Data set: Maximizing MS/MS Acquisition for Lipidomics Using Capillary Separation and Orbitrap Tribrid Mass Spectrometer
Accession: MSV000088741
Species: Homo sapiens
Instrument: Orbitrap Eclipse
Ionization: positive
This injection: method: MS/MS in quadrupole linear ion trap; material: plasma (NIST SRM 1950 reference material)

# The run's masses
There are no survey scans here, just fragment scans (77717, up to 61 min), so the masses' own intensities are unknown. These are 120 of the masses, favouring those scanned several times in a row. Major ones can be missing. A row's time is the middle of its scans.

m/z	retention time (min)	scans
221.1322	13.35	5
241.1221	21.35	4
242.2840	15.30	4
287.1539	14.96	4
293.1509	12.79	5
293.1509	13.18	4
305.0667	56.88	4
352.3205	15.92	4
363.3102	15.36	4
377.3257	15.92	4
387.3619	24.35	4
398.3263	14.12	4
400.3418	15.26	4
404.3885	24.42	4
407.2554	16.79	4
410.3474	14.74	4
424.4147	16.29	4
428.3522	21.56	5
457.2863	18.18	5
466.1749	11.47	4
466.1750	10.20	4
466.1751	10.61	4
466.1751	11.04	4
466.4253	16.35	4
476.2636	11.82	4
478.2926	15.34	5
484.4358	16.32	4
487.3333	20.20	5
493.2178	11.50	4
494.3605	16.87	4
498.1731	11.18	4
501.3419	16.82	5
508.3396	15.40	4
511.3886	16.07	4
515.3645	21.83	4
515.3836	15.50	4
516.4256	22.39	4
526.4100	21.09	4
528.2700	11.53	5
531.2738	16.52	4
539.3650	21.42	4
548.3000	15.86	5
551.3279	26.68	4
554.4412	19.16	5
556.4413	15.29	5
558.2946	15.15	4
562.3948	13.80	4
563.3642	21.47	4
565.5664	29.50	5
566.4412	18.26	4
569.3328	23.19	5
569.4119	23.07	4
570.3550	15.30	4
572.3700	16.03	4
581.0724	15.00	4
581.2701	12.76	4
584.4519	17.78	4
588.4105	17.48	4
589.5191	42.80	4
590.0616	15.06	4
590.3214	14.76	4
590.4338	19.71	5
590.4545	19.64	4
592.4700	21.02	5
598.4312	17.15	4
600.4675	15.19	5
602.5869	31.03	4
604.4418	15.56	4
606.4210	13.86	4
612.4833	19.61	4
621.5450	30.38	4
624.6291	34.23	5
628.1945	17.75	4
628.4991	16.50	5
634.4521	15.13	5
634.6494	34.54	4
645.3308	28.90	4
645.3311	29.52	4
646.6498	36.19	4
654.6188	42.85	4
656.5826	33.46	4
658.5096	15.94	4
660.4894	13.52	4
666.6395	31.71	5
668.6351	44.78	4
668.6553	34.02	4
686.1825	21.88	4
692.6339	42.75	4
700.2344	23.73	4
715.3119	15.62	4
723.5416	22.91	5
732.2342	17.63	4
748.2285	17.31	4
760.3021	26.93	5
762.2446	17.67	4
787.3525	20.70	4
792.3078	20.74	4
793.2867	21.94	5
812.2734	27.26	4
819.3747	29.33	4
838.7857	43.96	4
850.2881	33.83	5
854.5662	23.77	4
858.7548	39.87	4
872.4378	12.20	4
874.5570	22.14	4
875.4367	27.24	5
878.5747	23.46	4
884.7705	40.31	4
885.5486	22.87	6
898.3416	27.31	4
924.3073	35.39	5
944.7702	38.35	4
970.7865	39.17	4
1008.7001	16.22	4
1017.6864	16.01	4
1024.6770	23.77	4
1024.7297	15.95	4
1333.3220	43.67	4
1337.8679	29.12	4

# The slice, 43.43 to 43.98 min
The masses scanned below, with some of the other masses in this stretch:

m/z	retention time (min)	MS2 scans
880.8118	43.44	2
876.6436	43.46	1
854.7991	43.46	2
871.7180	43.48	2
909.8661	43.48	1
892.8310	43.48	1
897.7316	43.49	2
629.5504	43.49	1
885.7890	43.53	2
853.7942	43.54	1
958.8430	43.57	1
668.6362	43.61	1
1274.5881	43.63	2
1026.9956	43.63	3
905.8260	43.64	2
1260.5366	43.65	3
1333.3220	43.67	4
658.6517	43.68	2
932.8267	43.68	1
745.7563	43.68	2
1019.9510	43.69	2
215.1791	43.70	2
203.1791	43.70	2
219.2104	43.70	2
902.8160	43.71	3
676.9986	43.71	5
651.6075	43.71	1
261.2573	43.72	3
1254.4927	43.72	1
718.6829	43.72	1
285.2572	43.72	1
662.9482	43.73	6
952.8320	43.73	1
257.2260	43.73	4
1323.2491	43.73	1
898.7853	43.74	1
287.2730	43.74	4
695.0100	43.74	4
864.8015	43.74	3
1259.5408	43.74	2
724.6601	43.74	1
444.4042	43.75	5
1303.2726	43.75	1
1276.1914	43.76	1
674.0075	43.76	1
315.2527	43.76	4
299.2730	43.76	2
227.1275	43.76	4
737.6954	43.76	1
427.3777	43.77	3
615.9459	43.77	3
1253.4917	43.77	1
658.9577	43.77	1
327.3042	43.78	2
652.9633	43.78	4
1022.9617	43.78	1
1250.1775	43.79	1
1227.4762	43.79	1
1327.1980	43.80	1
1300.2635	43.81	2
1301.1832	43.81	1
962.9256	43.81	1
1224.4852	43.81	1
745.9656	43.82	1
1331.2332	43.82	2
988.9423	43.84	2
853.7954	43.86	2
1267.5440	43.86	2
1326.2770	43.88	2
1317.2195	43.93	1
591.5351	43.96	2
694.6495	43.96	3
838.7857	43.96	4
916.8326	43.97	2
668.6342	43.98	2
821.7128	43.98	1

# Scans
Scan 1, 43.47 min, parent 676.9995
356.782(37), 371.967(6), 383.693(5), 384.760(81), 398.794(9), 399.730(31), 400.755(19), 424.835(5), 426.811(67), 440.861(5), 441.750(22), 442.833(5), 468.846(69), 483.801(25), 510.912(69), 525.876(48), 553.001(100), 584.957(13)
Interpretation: Reads as inorganic or metal-containing ion.

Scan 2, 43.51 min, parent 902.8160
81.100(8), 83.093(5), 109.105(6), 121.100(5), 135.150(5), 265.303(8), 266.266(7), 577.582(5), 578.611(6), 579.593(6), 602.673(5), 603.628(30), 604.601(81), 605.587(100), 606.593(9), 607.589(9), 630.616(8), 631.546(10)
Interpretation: The ion is C57H108NO6+.

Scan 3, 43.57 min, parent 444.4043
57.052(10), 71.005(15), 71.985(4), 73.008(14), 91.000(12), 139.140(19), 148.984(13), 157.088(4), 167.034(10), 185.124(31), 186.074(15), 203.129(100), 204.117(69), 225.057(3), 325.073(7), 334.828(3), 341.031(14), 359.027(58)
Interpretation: Best ion formula, uncertain: C26H54NO4+. Much of the strong signal is not assigned to this ion.

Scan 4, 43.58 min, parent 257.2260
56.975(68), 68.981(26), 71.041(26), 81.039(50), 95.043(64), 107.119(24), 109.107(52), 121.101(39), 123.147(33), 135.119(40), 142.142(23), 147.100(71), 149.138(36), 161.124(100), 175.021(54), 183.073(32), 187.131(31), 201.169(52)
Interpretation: Best ion formula, uncertain: C19H29+. A better scan would help confirm this. Much of the strong signal is not assigned to this ion.

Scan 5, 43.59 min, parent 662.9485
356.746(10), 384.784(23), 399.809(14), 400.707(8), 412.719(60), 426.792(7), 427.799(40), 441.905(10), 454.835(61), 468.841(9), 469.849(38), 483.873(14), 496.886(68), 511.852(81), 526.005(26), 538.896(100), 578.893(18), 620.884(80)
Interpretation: Reads as inorganic or metal-containing ion.

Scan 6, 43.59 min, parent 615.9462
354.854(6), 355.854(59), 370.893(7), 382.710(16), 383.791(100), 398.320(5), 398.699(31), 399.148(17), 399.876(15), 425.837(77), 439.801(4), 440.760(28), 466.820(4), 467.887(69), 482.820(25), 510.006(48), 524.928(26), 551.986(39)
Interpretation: Reads as inorganic or metal-containing ion.

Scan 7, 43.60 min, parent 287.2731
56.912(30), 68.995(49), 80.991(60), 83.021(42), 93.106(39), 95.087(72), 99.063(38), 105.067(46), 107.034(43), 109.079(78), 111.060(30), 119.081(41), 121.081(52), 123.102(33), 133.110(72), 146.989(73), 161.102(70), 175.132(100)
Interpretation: The ion is C21H35+. A better scan would help confirm this. Much of the strong signal is not assigned to this ion.

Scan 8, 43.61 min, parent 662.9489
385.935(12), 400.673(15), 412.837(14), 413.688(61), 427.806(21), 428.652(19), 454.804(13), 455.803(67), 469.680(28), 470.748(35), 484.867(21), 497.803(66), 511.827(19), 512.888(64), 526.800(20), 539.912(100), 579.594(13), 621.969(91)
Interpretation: Reads as inorganic or metal-containing ion.

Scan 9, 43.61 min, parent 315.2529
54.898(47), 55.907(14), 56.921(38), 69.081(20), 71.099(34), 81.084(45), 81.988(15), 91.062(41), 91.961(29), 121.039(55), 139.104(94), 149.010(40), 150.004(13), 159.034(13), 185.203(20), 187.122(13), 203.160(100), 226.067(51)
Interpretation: The ion is C18H35O4+. A better scan would help confirm this. Much of the strong signal is not assigned to this ion.

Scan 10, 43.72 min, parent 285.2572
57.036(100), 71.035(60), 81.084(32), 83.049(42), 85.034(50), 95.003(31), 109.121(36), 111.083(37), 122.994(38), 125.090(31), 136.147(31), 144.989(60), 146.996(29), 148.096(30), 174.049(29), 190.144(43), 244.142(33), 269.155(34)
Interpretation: No formula scored well. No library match.

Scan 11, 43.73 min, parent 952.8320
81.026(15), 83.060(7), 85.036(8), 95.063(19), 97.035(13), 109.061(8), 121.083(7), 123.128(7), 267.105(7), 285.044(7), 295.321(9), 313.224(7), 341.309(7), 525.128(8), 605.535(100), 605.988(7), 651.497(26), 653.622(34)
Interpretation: The ion is C61H110NO6+. Likely class: Glycerolipids.

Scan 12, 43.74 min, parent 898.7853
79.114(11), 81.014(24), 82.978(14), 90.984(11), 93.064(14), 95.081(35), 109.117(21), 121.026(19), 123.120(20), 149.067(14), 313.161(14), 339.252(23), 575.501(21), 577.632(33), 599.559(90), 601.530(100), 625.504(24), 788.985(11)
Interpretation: Best ion formula, uncertain: C57H104NO6+.

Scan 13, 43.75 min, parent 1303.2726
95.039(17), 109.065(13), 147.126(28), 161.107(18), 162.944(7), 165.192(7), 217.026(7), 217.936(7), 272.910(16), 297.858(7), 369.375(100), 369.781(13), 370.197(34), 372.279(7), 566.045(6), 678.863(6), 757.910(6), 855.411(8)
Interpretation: No formula scored well. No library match.

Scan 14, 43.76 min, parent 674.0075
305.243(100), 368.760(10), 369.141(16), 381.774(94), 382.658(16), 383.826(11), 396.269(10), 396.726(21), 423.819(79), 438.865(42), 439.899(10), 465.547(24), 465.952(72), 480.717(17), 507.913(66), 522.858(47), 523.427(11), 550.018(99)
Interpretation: Reads as inorganic or metal-containing ion.

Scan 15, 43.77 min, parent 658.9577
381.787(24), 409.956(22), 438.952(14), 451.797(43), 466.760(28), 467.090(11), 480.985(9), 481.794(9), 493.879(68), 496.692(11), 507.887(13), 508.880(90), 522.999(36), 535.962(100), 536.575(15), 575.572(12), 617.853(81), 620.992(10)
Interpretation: Reads as inorganic or metal-containing ion.

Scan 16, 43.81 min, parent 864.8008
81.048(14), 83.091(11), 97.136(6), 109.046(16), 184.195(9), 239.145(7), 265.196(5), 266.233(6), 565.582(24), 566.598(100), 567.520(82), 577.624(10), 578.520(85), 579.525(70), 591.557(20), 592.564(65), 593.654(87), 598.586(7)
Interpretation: Best ion formula, uncertain: C54H106NO6+.

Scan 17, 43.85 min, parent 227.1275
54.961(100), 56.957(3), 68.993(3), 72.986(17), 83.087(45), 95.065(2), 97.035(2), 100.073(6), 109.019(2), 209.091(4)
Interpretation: The ion is C12H19O4+. A better scan would help confirm this. Much of the strong signal is not assigned to this ion.

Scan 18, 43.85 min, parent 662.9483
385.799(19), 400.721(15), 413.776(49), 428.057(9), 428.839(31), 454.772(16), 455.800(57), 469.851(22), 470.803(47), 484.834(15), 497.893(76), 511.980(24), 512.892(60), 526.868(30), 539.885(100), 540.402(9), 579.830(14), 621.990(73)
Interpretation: Reads as inorganic or metal-containing ion.

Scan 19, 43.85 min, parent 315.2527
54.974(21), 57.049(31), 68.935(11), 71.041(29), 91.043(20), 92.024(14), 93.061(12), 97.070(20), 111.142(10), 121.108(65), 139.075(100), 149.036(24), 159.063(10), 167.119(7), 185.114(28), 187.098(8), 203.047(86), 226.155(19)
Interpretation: Best ion formula, uncertain: C18H35O4+. Much of the strong signal is not assigned to this ion.

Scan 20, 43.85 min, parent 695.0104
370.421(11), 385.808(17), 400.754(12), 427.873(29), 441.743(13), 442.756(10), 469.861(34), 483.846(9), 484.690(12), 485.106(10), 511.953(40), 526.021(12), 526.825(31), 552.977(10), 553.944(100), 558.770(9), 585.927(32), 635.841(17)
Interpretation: Reads as inorganic or metal-containing ion.

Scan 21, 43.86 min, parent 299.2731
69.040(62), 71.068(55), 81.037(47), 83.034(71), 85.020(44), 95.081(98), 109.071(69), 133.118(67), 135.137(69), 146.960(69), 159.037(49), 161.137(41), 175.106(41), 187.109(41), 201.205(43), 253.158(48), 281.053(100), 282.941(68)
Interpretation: No formula scored well. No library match.

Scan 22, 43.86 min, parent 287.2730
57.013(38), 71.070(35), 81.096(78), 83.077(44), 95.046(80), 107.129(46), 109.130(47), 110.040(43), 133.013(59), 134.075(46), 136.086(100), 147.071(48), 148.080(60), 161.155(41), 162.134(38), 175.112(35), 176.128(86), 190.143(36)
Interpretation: The ion is C21H35+. A better scan would help confirm this. Much of the strong signal is not assigned to this ion.

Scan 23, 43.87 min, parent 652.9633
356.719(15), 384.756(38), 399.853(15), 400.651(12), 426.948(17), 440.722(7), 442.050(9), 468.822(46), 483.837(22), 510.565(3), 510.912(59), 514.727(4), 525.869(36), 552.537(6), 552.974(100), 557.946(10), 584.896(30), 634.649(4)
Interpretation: Reads as inorganic or metal-containing ion.

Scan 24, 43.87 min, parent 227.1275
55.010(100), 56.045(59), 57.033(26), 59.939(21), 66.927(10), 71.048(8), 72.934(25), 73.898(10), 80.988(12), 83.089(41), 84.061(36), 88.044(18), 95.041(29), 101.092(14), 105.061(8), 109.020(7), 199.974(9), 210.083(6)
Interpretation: Best ion formula, uncertain: C12H19O4+. A better scan would help confirm this. Much of the strong signal is not assigned to this ion.

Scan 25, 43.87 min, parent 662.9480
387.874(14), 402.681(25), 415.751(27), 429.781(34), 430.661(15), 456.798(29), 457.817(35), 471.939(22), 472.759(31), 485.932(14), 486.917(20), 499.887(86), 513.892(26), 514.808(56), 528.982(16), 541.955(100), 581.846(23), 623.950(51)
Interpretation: Reads as inorganic or metal-containing ion.

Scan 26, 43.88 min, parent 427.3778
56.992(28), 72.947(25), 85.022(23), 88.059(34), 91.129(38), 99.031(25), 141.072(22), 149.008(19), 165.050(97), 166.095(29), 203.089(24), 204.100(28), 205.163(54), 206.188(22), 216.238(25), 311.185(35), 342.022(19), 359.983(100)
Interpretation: The ion is C26H51O4+. A better scan would help confirm this. Much of the strong signal is not assigned to this ion.

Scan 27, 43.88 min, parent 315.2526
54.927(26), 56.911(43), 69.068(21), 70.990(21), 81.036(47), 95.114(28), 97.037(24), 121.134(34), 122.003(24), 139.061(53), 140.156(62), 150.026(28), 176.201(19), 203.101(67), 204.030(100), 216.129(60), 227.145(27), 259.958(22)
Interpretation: The ion is C18H35O4+. A better scan would help confirm this. Much of the strong signal is not assigned to this ion.

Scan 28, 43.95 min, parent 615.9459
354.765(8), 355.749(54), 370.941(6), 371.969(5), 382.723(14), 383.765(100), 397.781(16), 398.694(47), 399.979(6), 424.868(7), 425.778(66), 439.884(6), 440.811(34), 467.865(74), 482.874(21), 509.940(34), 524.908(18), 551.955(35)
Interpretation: Reads as inorganic or metal-containing ion.

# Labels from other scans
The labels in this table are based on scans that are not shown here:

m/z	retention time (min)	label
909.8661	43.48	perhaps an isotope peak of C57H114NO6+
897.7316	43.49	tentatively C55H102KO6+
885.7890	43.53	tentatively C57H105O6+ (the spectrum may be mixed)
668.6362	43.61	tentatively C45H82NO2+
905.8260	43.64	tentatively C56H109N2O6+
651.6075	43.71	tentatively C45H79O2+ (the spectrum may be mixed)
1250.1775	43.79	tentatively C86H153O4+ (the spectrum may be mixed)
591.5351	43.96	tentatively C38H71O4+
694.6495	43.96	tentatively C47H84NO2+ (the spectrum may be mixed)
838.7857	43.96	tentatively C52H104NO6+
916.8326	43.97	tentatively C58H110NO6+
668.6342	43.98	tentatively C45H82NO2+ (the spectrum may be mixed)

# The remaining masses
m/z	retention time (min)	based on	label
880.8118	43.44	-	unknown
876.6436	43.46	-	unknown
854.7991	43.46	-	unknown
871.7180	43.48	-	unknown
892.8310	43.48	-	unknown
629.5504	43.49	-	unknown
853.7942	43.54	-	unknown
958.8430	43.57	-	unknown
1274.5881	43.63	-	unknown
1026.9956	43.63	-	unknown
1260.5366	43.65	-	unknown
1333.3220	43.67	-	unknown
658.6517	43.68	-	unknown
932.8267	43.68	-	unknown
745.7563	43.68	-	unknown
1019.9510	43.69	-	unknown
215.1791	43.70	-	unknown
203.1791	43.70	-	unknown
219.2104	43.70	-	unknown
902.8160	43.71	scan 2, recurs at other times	C57H108NO6+ (perhaps background, or a peak's tail)
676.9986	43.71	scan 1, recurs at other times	probably an inorganic or metal-containing ion (perhaps background, or a peak's tail)
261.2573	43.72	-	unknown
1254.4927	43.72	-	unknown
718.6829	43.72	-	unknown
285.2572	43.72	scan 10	unknown
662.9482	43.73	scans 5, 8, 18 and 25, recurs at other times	probably an inorganic or metal-containing ion (perhaps background, or a peak's tail)
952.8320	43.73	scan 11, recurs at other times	C61H110NO6+ (perhaps background, or a peak's tail)
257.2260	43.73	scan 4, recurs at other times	tentatively C19H29+ (the spectrum may be mixed) (perhaps background, or a peak's tail)
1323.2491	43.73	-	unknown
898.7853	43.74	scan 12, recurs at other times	tentatively C57H104NO6+ (perhaps background, or a peak's tail)
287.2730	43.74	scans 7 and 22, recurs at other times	probably C21H35+ (the spectrum may be mixed) (perhaps background, or a peak's tail)
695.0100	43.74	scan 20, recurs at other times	probably an inorganic or metal-containing ion (perhaps background, or a peak's tail)
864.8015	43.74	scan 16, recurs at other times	tentatively C54H106NO6+ (perhaps background, or a peak's tail)
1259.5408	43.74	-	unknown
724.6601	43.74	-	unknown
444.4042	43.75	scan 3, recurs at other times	tentatively C26H54NO4+ (the spectrum may be mixed) (perhaps background, or a peak's tail)
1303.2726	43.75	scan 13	unknown
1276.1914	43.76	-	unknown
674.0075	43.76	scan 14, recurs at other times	probably an inorganic or metal-containing ion (perhaps background, or a peak's tail)
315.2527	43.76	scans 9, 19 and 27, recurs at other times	probably C18H35O4+ (the spectrum may be mixed) (perhaps background, or a peak's tail)
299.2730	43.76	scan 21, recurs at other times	unknown (perhaps background, or a peak's tail)
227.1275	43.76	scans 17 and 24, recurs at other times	probably C12H19O4+ (the spectrum may be mixed) (perhaps background, or a peak's tail)
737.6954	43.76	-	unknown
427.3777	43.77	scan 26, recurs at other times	probably C26H51O4+ (the spectrum may be mixed) (perhaps background, or a peak's tail)
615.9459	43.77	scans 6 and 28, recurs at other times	probably an inorganic or metal-containing ion (perhaps background, or a peak's tail)
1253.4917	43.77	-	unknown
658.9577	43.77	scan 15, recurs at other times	probably an inorganic or metal-containing ion (perhaps background, or a peak's tail)
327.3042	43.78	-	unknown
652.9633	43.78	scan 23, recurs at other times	probably an inorganic or metal-containing ion (perhaps background, or a peak's tail)
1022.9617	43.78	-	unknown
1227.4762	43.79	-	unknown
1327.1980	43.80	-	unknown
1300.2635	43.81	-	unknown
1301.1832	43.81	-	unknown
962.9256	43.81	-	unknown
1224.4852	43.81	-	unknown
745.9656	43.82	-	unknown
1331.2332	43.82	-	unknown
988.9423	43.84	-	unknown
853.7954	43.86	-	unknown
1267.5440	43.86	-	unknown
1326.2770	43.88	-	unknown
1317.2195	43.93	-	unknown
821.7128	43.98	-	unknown